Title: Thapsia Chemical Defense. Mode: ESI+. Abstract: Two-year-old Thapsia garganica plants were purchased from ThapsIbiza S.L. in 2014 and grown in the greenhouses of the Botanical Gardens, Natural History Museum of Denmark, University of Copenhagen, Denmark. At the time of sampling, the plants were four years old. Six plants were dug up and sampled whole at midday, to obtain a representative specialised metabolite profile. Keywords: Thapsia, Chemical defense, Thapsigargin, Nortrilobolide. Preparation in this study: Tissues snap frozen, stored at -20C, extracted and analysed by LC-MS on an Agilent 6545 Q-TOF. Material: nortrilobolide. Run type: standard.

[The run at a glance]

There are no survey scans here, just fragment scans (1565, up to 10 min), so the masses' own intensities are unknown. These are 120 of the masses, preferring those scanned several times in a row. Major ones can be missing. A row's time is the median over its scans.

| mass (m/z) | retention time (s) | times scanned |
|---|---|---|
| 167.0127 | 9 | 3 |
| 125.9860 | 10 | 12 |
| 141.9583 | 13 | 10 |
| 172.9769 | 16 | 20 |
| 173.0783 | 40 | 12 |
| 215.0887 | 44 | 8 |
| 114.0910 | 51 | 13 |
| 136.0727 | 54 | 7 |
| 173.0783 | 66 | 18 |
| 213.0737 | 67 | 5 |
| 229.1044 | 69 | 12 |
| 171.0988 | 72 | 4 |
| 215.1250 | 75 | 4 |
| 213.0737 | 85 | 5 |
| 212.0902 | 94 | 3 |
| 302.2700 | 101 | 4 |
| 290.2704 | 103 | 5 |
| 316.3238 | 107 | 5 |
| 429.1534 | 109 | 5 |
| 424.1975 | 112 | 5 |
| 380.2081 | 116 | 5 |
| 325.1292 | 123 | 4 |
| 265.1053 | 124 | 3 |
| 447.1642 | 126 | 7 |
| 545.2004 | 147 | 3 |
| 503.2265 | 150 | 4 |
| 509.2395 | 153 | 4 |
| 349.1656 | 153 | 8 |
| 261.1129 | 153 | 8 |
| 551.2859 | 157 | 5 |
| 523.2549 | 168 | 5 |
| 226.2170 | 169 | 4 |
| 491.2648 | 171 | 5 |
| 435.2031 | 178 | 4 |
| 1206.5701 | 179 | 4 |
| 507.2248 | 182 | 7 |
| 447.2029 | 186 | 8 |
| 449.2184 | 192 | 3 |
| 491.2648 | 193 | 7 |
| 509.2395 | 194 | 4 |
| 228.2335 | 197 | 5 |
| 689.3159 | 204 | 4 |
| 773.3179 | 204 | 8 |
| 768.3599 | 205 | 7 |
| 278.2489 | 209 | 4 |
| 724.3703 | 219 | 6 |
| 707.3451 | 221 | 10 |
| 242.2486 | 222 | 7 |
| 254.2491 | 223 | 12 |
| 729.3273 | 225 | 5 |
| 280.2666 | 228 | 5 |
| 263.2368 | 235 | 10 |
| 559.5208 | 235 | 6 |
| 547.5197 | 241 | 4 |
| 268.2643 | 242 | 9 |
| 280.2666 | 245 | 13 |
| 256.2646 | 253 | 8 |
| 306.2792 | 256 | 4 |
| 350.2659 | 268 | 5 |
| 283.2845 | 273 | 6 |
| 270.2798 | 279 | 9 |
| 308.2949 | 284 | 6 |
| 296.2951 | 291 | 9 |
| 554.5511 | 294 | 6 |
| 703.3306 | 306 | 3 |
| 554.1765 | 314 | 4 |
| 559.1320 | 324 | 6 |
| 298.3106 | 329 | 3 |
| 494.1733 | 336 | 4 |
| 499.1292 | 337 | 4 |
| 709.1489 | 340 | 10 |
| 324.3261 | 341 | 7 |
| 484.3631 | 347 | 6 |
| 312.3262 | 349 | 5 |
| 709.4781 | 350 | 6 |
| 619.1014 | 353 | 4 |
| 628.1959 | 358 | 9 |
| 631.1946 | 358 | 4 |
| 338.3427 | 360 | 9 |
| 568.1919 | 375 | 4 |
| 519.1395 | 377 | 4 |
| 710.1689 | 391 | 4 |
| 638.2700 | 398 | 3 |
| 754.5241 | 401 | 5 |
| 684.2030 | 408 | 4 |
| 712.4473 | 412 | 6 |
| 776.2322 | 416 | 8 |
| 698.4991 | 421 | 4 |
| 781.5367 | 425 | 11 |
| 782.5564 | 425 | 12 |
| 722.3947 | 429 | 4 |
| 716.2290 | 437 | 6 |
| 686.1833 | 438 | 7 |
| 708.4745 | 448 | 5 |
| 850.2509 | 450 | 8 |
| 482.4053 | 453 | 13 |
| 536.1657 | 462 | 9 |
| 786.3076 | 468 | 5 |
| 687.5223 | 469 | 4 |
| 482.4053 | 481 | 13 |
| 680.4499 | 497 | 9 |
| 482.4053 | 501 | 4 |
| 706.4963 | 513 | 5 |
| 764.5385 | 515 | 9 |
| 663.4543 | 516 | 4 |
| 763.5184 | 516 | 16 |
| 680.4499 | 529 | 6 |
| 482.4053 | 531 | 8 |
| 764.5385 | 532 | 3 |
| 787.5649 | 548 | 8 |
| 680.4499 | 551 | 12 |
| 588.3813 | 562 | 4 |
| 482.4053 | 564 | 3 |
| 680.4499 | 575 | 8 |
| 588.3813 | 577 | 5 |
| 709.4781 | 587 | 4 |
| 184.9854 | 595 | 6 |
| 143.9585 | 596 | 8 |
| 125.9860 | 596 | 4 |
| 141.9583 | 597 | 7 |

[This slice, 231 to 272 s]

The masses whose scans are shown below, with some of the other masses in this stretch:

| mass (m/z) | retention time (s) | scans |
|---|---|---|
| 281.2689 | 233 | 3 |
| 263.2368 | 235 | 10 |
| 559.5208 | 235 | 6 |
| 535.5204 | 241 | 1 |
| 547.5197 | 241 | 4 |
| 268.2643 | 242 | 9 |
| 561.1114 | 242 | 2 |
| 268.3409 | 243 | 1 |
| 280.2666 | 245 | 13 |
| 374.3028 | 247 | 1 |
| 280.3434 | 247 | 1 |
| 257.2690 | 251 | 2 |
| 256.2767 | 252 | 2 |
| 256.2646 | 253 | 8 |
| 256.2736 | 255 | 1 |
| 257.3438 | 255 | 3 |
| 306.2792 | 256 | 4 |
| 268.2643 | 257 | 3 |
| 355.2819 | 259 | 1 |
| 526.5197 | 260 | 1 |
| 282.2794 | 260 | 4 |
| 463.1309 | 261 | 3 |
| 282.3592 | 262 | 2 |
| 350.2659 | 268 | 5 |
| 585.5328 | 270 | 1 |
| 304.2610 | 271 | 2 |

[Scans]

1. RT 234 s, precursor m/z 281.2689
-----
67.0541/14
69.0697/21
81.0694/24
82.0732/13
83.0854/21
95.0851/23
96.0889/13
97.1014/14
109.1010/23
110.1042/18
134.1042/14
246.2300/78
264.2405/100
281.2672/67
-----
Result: The ion is C18H34NO+. The selected precursor is its M+1 isotope peak.

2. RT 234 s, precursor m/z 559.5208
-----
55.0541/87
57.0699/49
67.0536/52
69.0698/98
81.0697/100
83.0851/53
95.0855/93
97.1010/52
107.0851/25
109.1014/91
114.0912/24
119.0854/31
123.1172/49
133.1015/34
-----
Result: The ion is C36H67N2O2+.
Fragment ions: 55.0541 C4H7+ | 57.0699 C4H9+ | 67.0536 C5H7+ | 69.0698 C5H9+ | 81.0697 C6H9+ | 83.0851 C6H11+ | 95.0855 C7H11+ | 97.1010 C7H13+ | 107.0851 C8H11+ | 109.1014 C8H13+ | 114.0912 C6H12NO+ | 119.0854 C9H11+ | 123.1172 C9H15+ | 133.1015 C10H13+

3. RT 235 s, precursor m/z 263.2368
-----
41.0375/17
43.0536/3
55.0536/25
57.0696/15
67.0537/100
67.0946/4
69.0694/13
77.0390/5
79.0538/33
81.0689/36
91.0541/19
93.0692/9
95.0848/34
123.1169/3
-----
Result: The ion is C18H31O+.
Fragment ions: 41.0375 C3H5+ | 55.0536 C4H7+ | 57.0696 C4H9+ | 67.0537 C5H7+ | 69.0694 C5H9+ | 77.0390 C6H5+ | 79.0538 C6H7+ | 81.0689 C6H9+ | 91.0541 C7H7+ | 93.0692 C7H9+ | 95.0848 C7H11+

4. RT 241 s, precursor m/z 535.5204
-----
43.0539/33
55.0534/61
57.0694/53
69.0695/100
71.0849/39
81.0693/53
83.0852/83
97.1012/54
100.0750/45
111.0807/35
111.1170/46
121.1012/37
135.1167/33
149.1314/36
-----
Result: The ion is C34H67N2O2+.
Fragment ions: 43.0539 C3H7+ | 55.0534 C4H7+ | 57.0694 C4H9+ | 69.0695 C5H9+ | 71.0849 C5H11+ | 81.0693 C6H9+ | 83.0852 C6H11+ | 97.1012 C7H13+ | 100.0750 C5H10NO+ | 111.0807 C7H11O+ | 111.1170 C8H15+ | 121.1012 C9H13+ | 135.1167 C10H15+ | 149.1314 C11H17+

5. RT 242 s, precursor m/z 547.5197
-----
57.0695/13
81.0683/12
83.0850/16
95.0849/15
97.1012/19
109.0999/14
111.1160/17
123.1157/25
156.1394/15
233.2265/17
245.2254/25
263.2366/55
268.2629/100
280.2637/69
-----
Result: Candidate ion formulas, none certain: C35H67N2O2+, score 0.68. Assuming C35H67N2O2+: assigned product ions: 280.2637 C18H34NO+, 268.2629 C17H34NO+, 263.2366 C18H31O+, 245.2254 C18H29+, 233.2265 C17H29+, 123.1157 C9H15+, 111.1160 C8H15+, 109.0999 C8H13+, 97.1012 C7H13+, 95.0849 C7H11+, 83.0850 C6H11+, 57.0695 C4H9+. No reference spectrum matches.

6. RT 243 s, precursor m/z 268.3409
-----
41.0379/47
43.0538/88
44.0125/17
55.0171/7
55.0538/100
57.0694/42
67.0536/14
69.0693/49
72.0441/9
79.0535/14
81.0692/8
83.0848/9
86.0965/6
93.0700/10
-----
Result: Low-mass fragments fit 67.0536 C5H7+, 57.0694 C4H9+, 55.0538 C4H7+, 55.0171 C3H3O+, 43.0538 C3H7+, 41.0379 C3H5+. Formula: undetermined. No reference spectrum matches.

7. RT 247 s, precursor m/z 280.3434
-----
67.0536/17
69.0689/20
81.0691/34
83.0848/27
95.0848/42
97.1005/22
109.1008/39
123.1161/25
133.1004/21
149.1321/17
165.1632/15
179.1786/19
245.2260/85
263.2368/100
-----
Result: Low-mass fragments fit 69.0689 C5H9+, 67.0536 C5H7+. Formula: undetermined. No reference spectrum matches.

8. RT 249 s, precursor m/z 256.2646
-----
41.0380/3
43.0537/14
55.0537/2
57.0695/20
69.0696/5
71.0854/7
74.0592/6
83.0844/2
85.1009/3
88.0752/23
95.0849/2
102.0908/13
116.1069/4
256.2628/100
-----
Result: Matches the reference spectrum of Palmitamide. Formula C16H33NO, ion [M+H]+, structure CCCCCCCCCCCCCCCC(N)=O. Chain, branch and double-bond positions are not determined.
Fragment ions: 55.0537 C4H7+ | 57.0695 C4H9+ | 69.0696 C5H9+ | 71.0854 C5H11+ | 74.0592 C3H8NO+ | 83.0844 C6H11+ | 85.1009 C6H13+ | 88.0752 C4H10NO+ | 95.0849 C7H11+ | 102.0908 C5H12NO+ | 116.1069 C6H14NO+ | 256.2628 C16H34NO+ precursor

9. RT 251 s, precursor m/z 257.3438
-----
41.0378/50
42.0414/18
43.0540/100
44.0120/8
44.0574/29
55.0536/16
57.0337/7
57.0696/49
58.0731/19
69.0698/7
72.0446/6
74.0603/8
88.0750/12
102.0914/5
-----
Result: Low-mass fragments fit 57.0696 C4H9+, 57.0337 C3H5O+, 55.0536 C4H7+, 43.0540 C3H7+, 41.0378 C3H5+. Formula: undetermined. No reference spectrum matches.

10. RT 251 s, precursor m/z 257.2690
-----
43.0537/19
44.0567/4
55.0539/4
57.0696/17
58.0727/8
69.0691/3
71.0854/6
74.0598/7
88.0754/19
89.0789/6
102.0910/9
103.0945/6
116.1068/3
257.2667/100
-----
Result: Low-mass fragments fit 57.0696 C4H9+, 55.0539 C4H7+, 43.0537 C3H7+. Formula: undetermined. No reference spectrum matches.

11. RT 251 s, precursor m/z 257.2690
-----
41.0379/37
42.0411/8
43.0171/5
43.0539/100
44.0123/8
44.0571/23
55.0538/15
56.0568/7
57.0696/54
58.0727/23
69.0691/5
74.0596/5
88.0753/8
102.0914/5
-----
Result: Low-mass fragments fit 57.0696 C4H9+, 55.0538 C4H7+, 43.0539 C3H7+, 43.0171 C2H3O+, 41.0379 C3H5+. Candidate ion formulas, none certain: C14H33N4+, score 0.10. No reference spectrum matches.

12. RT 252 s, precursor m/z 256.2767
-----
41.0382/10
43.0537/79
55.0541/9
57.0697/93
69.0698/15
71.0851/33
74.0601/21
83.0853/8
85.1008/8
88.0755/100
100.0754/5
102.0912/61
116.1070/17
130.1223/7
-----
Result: Low-mass fragments fit 55.0541 C4H7+, 43.0537 C3H7+, 41.0382 C3H5+. Formula: undetermined. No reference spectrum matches.

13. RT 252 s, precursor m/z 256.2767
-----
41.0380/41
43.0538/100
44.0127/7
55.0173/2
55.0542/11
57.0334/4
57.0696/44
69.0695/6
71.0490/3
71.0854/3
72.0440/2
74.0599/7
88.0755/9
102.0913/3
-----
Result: Low-mass fragments fit 55.0542 C4H7+, 43.0538 C3H7+, 41.0380 C3H5+. Formula: undetermined. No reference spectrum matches.

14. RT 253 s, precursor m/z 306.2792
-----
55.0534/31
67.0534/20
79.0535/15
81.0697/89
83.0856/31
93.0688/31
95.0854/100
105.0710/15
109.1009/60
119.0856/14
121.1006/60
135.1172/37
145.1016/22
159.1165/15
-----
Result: The ion is C20H36NO+.
Fragment ions: 55.0534 C4H7+ | 67.0534 C5H7+ | 79.0535 C6H7+ | 81.0697 C6H9+ | 83.0856 C6H11+ | 93.0688 C7H9+ | 95.0854 C7H11+ | 109.1009 C8H13+ | 119.0856 C9H11+ | 121.1006 C9H13+ | 135.1172 C10H15+ | 145.1016 C11H13+ | 159.1165 C12H15+

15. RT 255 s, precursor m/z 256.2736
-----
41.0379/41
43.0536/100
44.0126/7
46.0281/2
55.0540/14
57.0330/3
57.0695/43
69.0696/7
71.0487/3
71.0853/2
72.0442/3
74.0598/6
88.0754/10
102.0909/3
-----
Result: Low-mass fragments fit 69.0696 C5H9+, 57.0695 C4H9+, 55.0540 C4H7+, 43.0536 C3H7+, 41.0379 C3H5+. Candidate ion formulas, none certain: C15H34N3+, score 0.49. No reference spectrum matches.

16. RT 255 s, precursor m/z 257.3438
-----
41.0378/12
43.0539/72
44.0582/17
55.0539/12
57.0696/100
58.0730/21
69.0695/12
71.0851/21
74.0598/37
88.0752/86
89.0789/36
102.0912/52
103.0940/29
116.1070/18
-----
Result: Low-mass fragments fit 57.0696 C4H9+, 55.0539 C4H7+, 43.0539 C3H7+, 41.0378 C3H5+. Formula: undetermined. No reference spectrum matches.

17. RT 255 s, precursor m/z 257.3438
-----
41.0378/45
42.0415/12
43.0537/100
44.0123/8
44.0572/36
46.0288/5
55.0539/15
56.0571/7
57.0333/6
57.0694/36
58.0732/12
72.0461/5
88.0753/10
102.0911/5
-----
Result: Low-mass fragments fit 57.0694 C4H9+, 57.0333 C3H5O+, 55.0539 C4H7+, 43.0537 C3H7+, 41.0378 C3H5+. Formula: undetermined. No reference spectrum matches.

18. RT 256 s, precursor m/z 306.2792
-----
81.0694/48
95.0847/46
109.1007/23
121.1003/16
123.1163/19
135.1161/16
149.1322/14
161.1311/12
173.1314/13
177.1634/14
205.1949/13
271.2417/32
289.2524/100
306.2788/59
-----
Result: Tentatively the lipid FA 20:3 amide (C20H35NO, [M+H]+).
Fragment ions: 81.0694 C6H9+ | 95.0847 C7H11+ | 109.1007 C8H13+ | 121.1003 C9H13+ | 123.1163 C9H15+ | 135.1161 C10H15+ | 149.1322 C11H17+ | 161.1311 C12H17+ | 177.1634 C13H21+ | 205.1949 C15H25+ | 271.2417 C20H31+ (loss of H2O + NH3) | 289.2524 C20H33O+ (loss of NH3) | 306.2788 C20H36NO+ precursor

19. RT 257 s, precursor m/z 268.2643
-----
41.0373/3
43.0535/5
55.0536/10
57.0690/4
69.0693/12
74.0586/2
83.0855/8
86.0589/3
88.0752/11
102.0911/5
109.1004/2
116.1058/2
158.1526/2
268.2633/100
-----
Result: Likely formula C17H33NO ([M+H]+, ion C17H34NO+).
Possible structures for C17H33NO [M+H]+ (probability): azacyclooctadecan-2-one, O=C1CCCCCCCCCCCCCCCCN1 (0.20) | something else (0.80)
Fragment ions: 41.0373 C3H5+ | 43.0535 C3H7+ | 55.0536 C4H7+ | 57.0690 C4H9+ | 69.0693 C5H9+ | 83.0855 C6H11+ | 86.0589 C4H8NO+ | 88.0752 C4H10NO+ | 102.0911 C5H12NO+ | 109.1004 C8H13+ | 116.1058 C6H14NO+ | 158.1526 C9H20NO+ | 268.2633 C17H34NO+ precursor

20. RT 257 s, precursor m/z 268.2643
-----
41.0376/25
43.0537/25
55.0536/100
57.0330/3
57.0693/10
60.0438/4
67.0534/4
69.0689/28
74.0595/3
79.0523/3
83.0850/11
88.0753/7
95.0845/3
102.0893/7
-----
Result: The ion is C17H34NO+. A better scan would help confirm this.
Fragment ions: 41.0376 C3H5+ | 43.0537 C3H7+ | 55.0536 C4H7+ | 57.0693 C4H9+ | 60.0438 C2H6NO+ | 69.0689 C5H9+ | 83.0850 C6H11+ | 88.0753 C4H10NO+

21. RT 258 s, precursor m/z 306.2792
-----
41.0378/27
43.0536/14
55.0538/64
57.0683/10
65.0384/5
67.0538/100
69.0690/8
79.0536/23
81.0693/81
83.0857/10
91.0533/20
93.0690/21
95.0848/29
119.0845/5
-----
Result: The ion is C20H36NO+.
Fragment ions: 41.0378 C3H5+ | 43.0536 C3H7+ | 55.0538 C4H7+ | 65.0384 C5H5+ | 67.0538 C5H7+ | 69.0690 C5H9+ | 79.0536 C6H7+ | 81.0693 C6H9+ | 83.0857 C6H11+ | 91.0533 C7H7+ | 93.0690 C7H9+ | 95.0848 C7H11+ | 119.0845 C9H11+

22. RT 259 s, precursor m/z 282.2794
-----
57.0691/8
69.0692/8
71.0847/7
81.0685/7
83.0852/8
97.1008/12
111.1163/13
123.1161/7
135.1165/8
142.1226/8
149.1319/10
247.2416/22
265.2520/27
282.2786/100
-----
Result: Tentatively the lipid FA 18:1 amide (C18H35NO, [M+H]+).
Fragment ions: 57.0691 C4H9+ | 69.0692 C5H9+ | 71.0847 C5H11+ | 83.0852 C6H11+ | 97.1008 C7H13+ | 111.1163 C8H15+ | 123.1161 C9H15+ | 135.1165 C10H15+ | 142.1226 C8H16NO+ | 149.1319 C11H17+ | 247.2416 C18H31+ (loss of H2O + NH3) | 265.2520 C18H33O+ (loss of NH3) | 282.2786 C18H36NO+ precursor

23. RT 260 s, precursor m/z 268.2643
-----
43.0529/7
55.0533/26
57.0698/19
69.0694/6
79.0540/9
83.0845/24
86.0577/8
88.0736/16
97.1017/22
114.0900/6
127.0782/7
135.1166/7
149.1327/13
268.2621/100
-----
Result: Ion formula probably C17H34NO+.
Possible structures for C17H33NO [M+H]+ (probability): 1-isocyanatohexadecane, CCCCCCCCCCCCCCCCN=C=O (0.10) | something else (0.90)
Fragment ions: 55.0533 C4H7+ | 57.0698 C4H9+ | 69.0694 C5H9+ | 79.0540 C6H7+ | 83.0845 C6H11+ | 97.1017 C7H13+ | 114.0900 C6H12NO+ | 135.1166 C10H15+ | 268.2621 C17H34NO+ precursor

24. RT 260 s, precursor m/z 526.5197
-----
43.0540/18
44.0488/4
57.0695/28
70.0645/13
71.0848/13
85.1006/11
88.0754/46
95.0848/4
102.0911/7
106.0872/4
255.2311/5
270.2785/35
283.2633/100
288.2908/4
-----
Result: The ion is C33H68NO3+.
Fragment ions: 43.0540 C3H7+ | 57.0695 C4H9+ | 71.0848 C5H11+ | 85.1006 C6H13+ | 255.2311 C16H31O2+ | 270.2785 C17H36NO+ | 283.2633 C18H35O2+ | 288.2908 C17H38NO2+

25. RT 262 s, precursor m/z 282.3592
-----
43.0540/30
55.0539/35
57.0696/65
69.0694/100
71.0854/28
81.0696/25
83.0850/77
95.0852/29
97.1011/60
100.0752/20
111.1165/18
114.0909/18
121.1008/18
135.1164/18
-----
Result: Low-mass fragments fit 81.0696 C6H9+, 71.0854 C5H11+, 69.0694 C5H9+, 57.0696 C4H9+, 55.0539 C4H7+, 43.0540 C3H7+. Formula: undetermined. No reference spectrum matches.

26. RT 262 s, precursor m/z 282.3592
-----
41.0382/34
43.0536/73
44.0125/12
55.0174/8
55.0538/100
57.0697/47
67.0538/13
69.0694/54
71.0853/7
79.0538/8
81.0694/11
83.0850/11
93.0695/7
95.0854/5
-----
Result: Low-mass fragments fit 81.0694 C6H9+, 79.0538 C6H7+, 71.0853 C5H11+, 69.0694 C5H9+, 67.0538 C5H7+, 57.0697 C4H9+, 55.0538 C4H7+, 55.0174 C3H3O+, 43.0536 C3H7+, 41.0382 C3H5+. Formula: undetermined. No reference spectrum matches.

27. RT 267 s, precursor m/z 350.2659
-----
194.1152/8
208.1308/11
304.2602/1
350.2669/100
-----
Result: Ion formula probably C19H37NNaO3+.
Fragment ions: 194.1152 C9H17NNaO2+ | 208.1308 C10H19NNaO2+ | 304.2602 C18H35NNaO+ (loss of CH2O2) | 350.2669 C19H37NNaO3+ precursor

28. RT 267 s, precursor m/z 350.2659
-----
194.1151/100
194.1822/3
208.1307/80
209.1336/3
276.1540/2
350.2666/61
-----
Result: Ion formula probably C19H37NNaO3+.
Fragment ions: 194.1151 C9H17NNaO2+ | 208.1307 C10H19NNaO2+ | 350.2666 C19H37NNaO3+ precursor

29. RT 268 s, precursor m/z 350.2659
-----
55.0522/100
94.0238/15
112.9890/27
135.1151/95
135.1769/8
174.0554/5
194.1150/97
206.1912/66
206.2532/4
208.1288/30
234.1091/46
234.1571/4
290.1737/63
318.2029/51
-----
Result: Ion formula probably C19H37NNaO3+. A better scan would help confirm this. Much of the strong signal is not assigned to this ion.

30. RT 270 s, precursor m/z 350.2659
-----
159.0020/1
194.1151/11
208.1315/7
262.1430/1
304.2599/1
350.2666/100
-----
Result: Ion formula probably C19H37NNaO3+.
Fragment ions: 194.1151 C9H17NNaO2+ | 208.1315 C10H19NNaO2+ | 304.2599 C18H35NNaO+ (loss of CH2O2) | 350.2666 C19H37NNaO3+ precursor

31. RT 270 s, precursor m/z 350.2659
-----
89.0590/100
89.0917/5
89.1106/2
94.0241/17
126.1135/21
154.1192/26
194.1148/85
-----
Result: Ion formula probably C19H37NNaO3+. A better scan would help confirm this.
Fragment ions: 154.1192 C7H17NNaO+ | 194.1148 C9H17NNaO2+

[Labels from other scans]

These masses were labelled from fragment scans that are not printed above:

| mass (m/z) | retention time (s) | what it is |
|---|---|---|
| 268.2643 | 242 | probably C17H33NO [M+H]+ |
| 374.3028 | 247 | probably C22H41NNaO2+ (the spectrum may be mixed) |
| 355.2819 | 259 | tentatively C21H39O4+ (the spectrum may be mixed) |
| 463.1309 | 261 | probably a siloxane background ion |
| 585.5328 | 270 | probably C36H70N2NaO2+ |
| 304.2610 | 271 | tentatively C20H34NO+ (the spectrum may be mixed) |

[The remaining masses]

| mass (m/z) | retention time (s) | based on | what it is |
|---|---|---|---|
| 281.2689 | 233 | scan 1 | perhaps an isotope peak of C18H34NO+ |
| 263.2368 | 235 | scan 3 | C18H31O+ |
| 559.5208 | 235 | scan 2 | C36H67N2O2+ |
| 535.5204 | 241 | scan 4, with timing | probably [2M+H]+ of the molecule that gives 268.2643 (C17H33NO) |
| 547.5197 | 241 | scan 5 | unassigned |
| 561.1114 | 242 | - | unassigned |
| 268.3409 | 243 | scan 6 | unassigned |
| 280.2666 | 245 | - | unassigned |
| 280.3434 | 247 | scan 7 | unassigned |
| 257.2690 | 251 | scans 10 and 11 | unassigned |
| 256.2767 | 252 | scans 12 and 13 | unassigned |
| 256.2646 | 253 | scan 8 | putatively Palmitamide or an isomer, C16H33NO [M+H]+, usually a lab contaminant |
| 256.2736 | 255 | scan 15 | unassigned |
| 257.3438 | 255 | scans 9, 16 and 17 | unassigned |
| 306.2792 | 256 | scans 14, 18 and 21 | tentatively FA 20:3 amide, C20H35NO [M+H]+ |
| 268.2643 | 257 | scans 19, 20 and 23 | probably C17H33NO [M+H]+ |
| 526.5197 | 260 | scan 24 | C33H68NO3+ |
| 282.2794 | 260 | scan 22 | tentatively FA 18:1 amide, C18H35NO [M+H]+, usually a lab contaminant |
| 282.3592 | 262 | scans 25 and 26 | unassigned |
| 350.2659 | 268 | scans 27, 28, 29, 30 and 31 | tentatively C19H37NNaO3+ |

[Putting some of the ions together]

- At 242 s, 2 masses probably come from one molecule, C17H33NO: 268.2643 [M+H]+ and 535.5204 [2M+H]+.